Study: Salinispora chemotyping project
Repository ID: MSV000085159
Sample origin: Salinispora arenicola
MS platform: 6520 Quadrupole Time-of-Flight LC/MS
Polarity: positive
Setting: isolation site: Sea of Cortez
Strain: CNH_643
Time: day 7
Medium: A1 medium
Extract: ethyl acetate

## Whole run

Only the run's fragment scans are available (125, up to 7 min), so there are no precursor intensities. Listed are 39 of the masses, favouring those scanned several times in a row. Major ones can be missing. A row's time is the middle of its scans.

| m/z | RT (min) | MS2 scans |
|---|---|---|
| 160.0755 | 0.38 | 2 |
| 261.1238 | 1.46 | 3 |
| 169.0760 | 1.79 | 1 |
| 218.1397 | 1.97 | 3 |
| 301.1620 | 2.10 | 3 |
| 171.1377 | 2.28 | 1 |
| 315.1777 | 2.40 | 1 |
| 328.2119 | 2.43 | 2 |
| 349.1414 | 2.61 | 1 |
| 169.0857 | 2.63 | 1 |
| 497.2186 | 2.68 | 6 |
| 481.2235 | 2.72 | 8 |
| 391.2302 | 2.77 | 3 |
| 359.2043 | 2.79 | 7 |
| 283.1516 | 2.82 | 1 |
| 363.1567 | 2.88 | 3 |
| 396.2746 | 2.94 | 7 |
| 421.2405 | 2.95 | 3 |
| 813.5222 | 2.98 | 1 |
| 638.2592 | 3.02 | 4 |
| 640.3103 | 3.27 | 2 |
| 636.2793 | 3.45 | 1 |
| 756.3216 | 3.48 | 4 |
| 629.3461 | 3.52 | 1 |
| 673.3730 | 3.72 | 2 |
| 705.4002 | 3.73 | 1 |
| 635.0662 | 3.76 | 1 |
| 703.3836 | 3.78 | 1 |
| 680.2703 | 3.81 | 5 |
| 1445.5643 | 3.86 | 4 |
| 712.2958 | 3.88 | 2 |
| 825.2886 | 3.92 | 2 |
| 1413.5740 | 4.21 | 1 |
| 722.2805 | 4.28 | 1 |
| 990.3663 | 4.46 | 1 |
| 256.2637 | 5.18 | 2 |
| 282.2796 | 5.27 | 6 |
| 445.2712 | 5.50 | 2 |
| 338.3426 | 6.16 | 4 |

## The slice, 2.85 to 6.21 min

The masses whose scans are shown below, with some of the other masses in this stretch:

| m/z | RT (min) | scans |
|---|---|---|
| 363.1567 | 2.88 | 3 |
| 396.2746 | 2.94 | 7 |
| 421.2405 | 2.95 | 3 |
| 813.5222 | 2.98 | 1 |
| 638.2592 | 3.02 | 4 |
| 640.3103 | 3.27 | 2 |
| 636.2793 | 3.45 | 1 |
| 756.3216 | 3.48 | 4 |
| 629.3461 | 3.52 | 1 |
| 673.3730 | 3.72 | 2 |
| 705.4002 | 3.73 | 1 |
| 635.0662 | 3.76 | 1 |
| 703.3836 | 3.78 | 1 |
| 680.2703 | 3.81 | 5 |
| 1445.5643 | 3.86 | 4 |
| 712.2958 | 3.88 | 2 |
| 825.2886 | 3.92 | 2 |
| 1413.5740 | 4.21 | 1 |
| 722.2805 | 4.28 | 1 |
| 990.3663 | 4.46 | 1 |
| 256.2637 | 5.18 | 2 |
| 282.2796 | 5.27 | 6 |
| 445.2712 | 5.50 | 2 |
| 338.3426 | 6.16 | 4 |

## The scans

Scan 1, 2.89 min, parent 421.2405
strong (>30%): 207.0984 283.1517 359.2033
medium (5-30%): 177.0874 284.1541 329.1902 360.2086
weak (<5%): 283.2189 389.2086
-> [M+H]+ of C16H32N6O7, probably COCOCN(COC)c1nc(N(COC)COC)nc(N(COC)COC)n1. Confidence 0.74. Class: Organonitrogen compounds.
Candidates for C16H32N6O7 [M+H]+, with the chance of each: COCOCN(COC)c1nc(N(COC)COC)nc(N(COC)COC)n1, p=0.74; not listed, p=0.26
Peak formulas, by exact mass: 359.2033: C14H27N6O5+

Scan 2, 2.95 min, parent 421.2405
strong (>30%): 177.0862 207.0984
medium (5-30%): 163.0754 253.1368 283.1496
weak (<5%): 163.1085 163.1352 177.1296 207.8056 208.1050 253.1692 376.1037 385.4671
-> [M+H]+ of C16H32N6O7, probably COCOCN(COC)c1nc(N(COC)COC)nc(N(COC)COC)n1. Confidence 0.73. Class: Organonitrogen compounds.
Candidates for C16H32N6O7 [M+H]+, with the chance of each: COCOCN(COC)c1nc(N(COC)COC)nc(N(COC)COC)n1, p=0.73; not listed, p=0.27
Peak formulas, by exact mass: 163.0754: C10H11O2+; 177.0862: C6H13N2O4+; 283.1496: C10H23N2O7+

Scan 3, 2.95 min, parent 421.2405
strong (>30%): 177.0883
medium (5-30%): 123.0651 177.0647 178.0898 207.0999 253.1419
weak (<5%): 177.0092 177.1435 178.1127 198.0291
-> [M+H]+ of C16H32N6O7, probably COCOCN(COC)c1nc(N(COC)COC)nc(N(COC)COC)n1. Confidence 0.71. Class: Organonitrogen compounds. This scan alone may not settle the call.
Candidates for C16H32N6O7 [M+H]+, with the chance of each: COCOCN(COC)c1nc(N(COC)COC)nc(N(COC)COC)n1, p=0.71; not listed, p=0.29
Peak formulas, by exact mass: 177.0647: C9H9N2O2+; 177.0883: C7H9N6+

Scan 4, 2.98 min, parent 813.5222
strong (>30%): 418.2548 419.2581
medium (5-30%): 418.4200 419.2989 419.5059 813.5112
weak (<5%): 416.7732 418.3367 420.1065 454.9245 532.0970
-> Tentatively Saliniketal A, CC(=CC=CC(C)C(O)C(C)C(O)C(C)C1OC2(C)CCC(O2)C1C)C(N)=O (C22H37NO5, [2M+Na]+). This ion alone may not settle the call. Confidence 0.59.
Peak formulas, by exact mass: 419.2989: C22H43O7+

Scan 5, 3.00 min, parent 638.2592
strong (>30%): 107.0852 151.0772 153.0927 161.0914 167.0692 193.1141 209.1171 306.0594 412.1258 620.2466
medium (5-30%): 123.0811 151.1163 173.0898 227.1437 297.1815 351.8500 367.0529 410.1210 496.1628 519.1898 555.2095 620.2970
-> Losses from the precursor: H2O to 620.2466. Low-mass fragments fit 161.0914 C6H13N2O3+, 123.0811 C8H11O+, 107.0852 C8H11+. No confident formula. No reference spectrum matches.

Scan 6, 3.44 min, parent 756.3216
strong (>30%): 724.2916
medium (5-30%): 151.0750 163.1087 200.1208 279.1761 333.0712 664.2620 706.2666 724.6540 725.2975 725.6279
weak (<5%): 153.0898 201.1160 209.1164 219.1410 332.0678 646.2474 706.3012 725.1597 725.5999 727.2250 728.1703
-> Ion formula probably C39H50NO14+. Confidence 0.56.
Candidates for C39H49NO14 [M+H]+, with the chance of each: Rifamycin b, COC1C=COC2(C)Oc3c(C)c(O)c4c(O)c(cc(OCC(=O)O)c4c3C2=O)N=C(O)C(C)=CC=CC(C)C(O)C(C)C(O)C(C)C(OC(C)=O)C1C, p=0.46; not listed, p=0.54
Peak formulas, by exact mass: 151.0750: C9H11O2+; 153.0898: C9H13O2+; 209.1164: C12H17O3+; 646.2474: C32H40NO13+; 664.2620: C32H42NO14+; 706.3012: C35H48NO14+; 724.2916: C38H46NO13+

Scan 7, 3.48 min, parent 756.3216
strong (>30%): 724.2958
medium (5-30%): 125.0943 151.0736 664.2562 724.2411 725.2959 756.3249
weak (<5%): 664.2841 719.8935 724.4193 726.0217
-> Ion formula probably C39H50NO14+. Confidence 0.55.
Candidates for C39H49NO14 [M+H]+, with the chance of each: Rifamycin b, COC1C=COC2(C)Oc3c(C)c(O)c4c(O)c(cc(OCC(=O)O)c4c3C2=O)N=C(O)C(C)=CC=CC(C)C(O)C(C)C(O)C(C)C(OC(C)=O)C1C, p=0.32; Rifamycin L, COC1C=COC2(C)Oc3c(C)c(O)c4c(O)c(cc(OC(=O)CO)c4c3C2=O)NC(=O)C(C)=CC=CC(C)C(O)C(C)C(O)C(C)C(OC(C)=O)C1C, p=0.11; CCOc1c(C)c(O)c2c3c1C(=O)OC=CC(OC)C(C)C(OC(C)=O)C(C)C(O)C(C)C(O)C(C)C=CC=C(C)C(O)=NC(=CC31OCC(=O)O1)C2=O, p=0.04; not listed, p=0.53
Peak formulas, by exact mass: 664.2562: C32H42NO14+; 724.2958: C38H46NO13+; 756.3249: precursor

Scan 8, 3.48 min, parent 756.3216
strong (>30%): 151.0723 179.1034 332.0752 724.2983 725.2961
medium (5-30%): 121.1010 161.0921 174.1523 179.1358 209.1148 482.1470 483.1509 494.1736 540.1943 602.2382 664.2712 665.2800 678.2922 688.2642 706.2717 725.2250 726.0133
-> Ion formula probably C39H50NO14+. Confidence 0.56.
Candidates for C39H49NO14 [M+H]+, with the chance of each: Rifamycin b, COC1C=COC2(C)Oc3c(C)c(O)c4c(O)c(cc(OCC(=O)O)c4c3C2=O)N=C(O)C(C)=CC=CC(C)C(O)C(C)C(O)C(C)C(OC(C)=O)C1C, p=0.46; not listed, p=0.54
Peak formulas, by exact mass: 121.1010: C9H13+; 332.0752: C16H14NO7+; 483.1509: C22H27O12+; 494.1736: C24H30O11+•; 540.1943: C29H32O10+•; 602.2382: C31H38O12+•; 665.2800: C33H45O14+; 678.2922: C37H44NO11+; 724.2983: C38H46NO13+

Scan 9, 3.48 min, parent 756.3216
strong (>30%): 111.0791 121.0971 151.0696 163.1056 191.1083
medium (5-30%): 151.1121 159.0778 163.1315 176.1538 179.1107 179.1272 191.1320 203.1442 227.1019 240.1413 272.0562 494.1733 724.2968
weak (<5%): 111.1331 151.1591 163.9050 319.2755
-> Ion formula probably C39H50NO14+. This scan alone may not settle the call.

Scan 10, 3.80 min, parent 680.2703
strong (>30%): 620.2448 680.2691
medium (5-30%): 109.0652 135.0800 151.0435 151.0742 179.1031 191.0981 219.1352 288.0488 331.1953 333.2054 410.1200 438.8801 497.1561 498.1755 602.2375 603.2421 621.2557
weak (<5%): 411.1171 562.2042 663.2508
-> Ion formula probably C35H37F3N5O6+. This scan alone may not settle the call. Confidence 0.71.
Candidates for C35H36F3N5O6 [M+H]+, with the chance of each: COc1ccc(CNC(=O)CN2CCc3c(-c4cccc(OC(F)(F)F)c4)ccc(CNC(=O)C4CC4c4nc(C)no4)c3C2)c(OC)c1, p=0.24; not listed, p=0.76
Peak formulas, by exact mass: 135.0800: C9H11O+; 151.0742: C9H11O2+; 620.2448: C33H33F3N5O4+; 680.2691: precursor

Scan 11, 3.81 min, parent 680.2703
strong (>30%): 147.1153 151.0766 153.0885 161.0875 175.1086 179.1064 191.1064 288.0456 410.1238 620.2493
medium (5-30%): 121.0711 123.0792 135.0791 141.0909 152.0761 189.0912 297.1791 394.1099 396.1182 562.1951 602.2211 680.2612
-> Ion formula probably C35H37F3N5O6+. This scan alone may not settle the call. Confidence 0.71.
Candidates for C35H36F3N5O6 [M+H]+, with the chance of each: COc1ccc(CNC(=O)CN2CCc3c(-c4cccc(OC(F)(F)F)c4)ccc(CNC(=O)C4CC4c4nc(C)no4)c3C2)c(OC)c1, p=0.24; not listed, p=0.76
Peak formulas, by exact mass: 141.0909: C8H13O2+; 147.1153: C11H15+; 151.0766: C6H12FO3+; 153.0885: C7H12F3+; 161.0875: C7H11F2N2+; 175.1086: C7H15N2O3+; 602.2211: C29H31F3N5O6+; 620.2493: C33H33F3N5O4+; 680.2612: precursor

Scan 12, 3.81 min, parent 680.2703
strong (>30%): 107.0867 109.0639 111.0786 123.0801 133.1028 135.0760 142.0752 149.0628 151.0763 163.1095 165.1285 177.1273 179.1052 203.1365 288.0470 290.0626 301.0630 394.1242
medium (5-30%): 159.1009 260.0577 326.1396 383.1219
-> Ion formula probably C36H42NO12+. Confidence 0.55. Class: Naphthofurans.
Peak formulas, by exact mass: 109.0639: C7H9O+; 123.0801: C8H11O+; 159.1009: C8H15O3+; 177.1273: C12H17O+; 179.1052: C11H15O2+; 288.0470: C11H12O9+•; 290.0626: C11H14O9+•; 326.1396: C19H20NO4+; 383.1219: C17H21NO9+•; 394.1242: C19H22O9+•

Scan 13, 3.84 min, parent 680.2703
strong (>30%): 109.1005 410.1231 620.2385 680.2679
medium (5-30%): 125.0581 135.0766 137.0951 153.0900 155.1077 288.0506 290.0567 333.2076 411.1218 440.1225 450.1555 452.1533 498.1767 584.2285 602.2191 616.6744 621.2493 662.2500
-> Ion formula probably C35H37F3N5O6+. This scan alone may not settle the call. Confidence 0.71.
Candidates for C35H36F3N5O6 [M+H]+, with the chance of each: COc1ccc(CNC(=O)CN2CCc3c(-c4cccc(OC(F)(F)F)c4)ccc(CNC(=O)C4CC4c4nc(C)no4)c3C2)c(OC)c1, p=0.24; not listed, p=0.76
Peak formulas, by exact mass: 109.1005: C8H13+; 135.0766: C4H11N2O3+; 137.0951: C9H13O+; 153.0900: C9H13O2+; 620.2385: C34H33F3N3O5+; 621.2493: C33H35F2N4O6+; 680.2679: precursor

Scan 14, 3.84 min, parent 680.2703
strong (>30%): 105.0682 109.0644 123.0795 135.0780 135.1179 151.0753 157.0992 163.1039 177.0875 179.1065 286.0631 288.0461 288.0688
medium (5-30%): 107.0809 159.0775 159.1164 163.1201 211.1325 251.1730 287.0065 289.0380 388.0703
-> Ion formula probably C35H37F3N5O6+. This scan alone may not settle the call. Confidence 0.70.
Candidates for C35H36F3N5O6 [M+H]+, with the chance of each: COc1ccc(CNC(=O)CN2CCc3c(-c4cccc(OC(F)(F)F)c4)ccc(CNC(=O)C4CC4c4nc(C)no4)c3C2)c(OC)c1, p=0.24; not listed, p=0.76
Peak formulas, by exact mass: 107.0809: C3H11N2O2+; 109.0644: C7H9O+; 123.0795: C8H11O+; 135.0780: C7H9N3+•; 135.1179: C7H16FO+; 163.1039: C7H13F2N2+; 251.1730: C12H22F3N2+

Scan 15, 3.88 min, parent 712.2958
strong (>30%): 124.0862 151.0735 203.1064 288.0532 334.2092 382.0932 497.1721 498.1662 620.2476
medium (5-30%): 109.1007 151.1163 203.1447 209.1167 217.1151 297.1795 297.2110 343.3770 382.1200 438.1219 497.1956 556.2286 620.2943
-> Low-mass fragments fit 124.0862 C6H10N3+, 109.1007 C8H13+. No confident formula. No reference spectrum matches.

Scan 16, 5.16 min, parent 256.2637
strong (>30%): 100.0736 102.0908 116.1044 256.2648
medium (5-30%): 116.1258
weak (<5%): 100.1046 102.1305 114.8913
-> Ion C16H34NO+, likely [M+H]+ of C16H33NO; structure open.

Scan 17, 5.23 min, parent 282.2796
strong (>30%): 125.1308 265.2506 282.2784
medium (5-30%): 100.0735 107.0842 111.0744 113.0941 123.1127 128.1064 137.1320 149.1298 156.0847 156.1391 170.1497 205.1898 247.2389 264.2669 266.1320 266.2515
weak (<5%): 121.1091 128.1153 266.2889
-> Ion C18H36NO+, likely [M+H]+ of C18H35NO; structure open.

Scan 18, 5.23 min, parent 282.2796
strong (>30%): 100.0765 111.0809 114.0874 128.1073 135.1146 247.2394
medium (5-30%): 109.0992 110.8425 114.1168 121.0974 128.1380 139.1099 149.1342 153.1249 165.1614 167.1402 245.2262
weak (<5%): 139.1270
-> Ion C18H36NO+, likely [M+H]+ of C18H35NO; structure open. Some main peaks are unassigned, so the spectrum may be mixed.

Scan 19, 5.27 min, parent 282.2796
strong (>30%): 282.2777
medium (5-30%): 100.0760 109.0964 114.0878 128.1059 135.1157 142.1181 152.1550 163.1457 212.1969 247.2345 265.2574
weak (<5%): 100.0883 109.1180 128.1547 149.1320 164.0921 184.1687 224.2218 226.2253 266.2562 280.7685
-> Probably FA 18:1 amide, C18H35NO, as [M+H]+.

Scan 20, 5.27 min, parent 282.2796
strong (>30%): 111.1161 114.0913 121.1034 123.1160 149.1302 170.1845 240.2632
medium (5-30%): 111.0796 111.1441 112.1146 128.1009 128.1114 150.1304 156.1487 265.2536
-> Ion C18H36NO+, likely [M+H]+ of C18H35NO; structure open. Confidence 0.86.
Peak formulas, by exact mass: 111.0796: C7H11O+; 111.1161: C8H15+; 114.0913: C6H12NO+; 123.1160: C9H15+; 265.2536: C18H33O+

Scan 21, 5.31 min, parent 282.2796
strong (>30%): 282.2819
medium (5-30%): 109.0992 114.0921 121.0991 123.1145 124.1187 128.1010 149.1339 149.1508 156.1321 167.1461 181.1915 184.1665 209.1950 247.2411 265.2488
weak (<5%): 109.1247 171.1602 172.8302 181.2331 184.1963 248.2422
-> Losses from the precursor: H2O + NH3 to 247.2411. Low-mass fragments fit 114.0921 C6H12NO+. No confident formula. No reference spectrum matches.

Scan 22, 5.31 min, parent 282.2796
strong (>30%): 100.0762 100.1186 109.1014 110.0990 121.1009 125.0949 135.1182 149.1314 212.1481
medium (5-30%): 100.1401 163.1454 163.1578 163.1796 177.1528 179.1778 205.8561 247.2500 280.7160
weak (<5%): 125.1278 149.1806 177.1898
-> Ion C18H36NO+, likely [M+H]+ of C18H35NO; structure open. Confidence 0.84.
Peak formulas, by exact mass: 100.0762: C5H10NO+; 109.1014: C8H13+; 121.1009: C9H13+; 125.0949: C8H13O+; 149.1314: C11H17+; 179.1778: C13H23+

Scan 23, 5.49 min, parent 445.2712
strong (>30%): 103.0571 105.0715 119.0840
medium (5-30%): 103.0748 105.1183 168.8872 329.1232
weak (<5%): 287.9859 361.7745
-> Ion formula probably C23H42O6P+. This scan alone may not settle the call.

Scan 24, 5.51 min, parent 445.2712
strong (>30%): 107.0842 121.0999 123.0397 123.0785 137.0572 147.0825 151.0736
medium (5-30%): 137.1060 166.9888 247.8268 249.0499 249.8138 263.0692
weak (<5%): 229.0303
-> Ion formula probably C23H42O6P+. This scan alone may not settle the call.

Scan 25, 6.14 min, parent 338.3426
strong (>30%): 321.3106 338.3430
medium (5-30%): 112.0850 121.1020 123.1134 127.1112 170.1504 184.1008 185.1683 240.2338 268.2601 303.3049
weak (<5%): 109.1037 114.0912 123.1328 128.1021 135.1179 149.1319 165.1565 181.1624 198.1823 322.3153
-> Composition C22H44NO+; not identified further.

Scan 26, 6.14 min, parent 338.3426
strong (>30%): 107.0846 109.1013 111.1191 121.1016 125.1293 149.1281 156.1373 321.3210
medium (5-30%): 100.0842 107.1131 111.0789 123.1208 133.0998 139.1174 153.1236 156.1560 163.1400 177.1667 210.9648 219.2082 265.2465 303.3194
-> Ion formula probably C22H44NO+.

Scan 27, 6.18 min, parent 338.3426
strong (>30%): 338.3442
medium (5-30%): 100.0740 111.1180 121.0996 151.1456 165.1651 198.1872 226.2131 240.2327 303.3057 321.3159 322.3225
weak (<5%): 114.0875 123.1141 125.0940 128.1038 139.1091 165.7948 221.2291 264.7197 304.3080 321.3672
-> Losses from the precursor: NH3 to 321.3159, H2O + NH3 to 303.3057. No confident formula. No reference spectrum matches.

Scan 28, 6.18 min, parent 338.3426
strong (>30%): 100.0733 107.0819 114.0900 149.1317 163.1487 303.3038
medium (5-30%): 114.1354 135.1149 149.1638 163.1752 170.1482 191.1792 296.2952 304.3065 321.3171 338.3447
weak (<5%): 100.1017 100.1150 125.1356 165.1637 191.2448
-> Composition C22H44NO+; not identified further. Confidence 0.97.
Peak formulas, by exact mass: 114.0900: C6H12NO+; 149.1317: C11H17+; 163.1487: C12H19+; 165.1637: C12H21+; 296.2952: C19H38NO+; 303.3038: C22H39+; 338.3447: precursor

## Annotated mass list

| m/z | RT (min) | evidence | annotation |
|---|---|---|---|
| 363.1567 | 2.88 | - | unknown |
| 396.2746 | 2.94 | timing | probably [M+H]+ of the molecule that gives 813.5222 (tentatively Saliniketal A) |
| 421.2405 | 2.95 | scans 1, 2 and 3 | likely COCOCN(COC)c1nc(N(COC)COC)nc(N(COC)COC)n1, C16H32N6O7 [M+H]+, usually a lab contaminant |
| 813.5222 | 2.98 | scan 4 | tentatively Saliniketal A, C22H37NO5 [2M+Na]+ |
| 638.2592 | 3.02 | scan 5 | unknown |
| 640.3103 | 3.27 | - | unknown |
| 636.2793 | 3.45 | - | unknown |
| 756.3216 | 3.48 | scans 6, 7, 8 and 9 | tentatively C39H50NO14+ |
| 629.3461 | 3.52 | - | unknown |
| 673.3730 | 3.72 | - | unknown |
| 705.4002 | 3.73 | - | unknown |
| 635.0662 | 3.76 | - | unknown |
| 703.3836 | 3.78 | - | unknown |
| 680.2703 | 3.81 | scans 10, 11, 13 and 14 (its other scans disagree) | tentatively C35H37F3N5O6+ |
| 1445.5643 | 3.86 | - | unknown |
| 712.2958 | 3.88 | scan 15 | unknown |
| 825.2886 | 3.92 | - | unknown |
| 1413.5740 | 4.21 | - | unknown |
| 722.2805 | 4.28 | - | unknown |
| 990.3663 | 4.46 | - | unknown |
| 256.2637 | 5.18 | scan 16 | probably C16H33NO [M+H]+ |
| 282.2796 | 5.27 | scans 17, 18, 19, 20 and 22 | likely FA 18:1 amide, C18H35NO [M+H]+, usually a lab contaminant |
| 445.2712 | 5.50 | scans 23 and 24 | tentatively C23H42O6P+ |
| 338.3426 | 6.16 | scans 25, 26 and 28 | probably C22H44NO+ |

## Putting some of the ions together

- At 2.98 min, 2 masses probably come from one molecule, tentatively Saliniketal A (C22H37NO5): 813.5222 [2M+Na]+ and 396.2746 [M+H]+.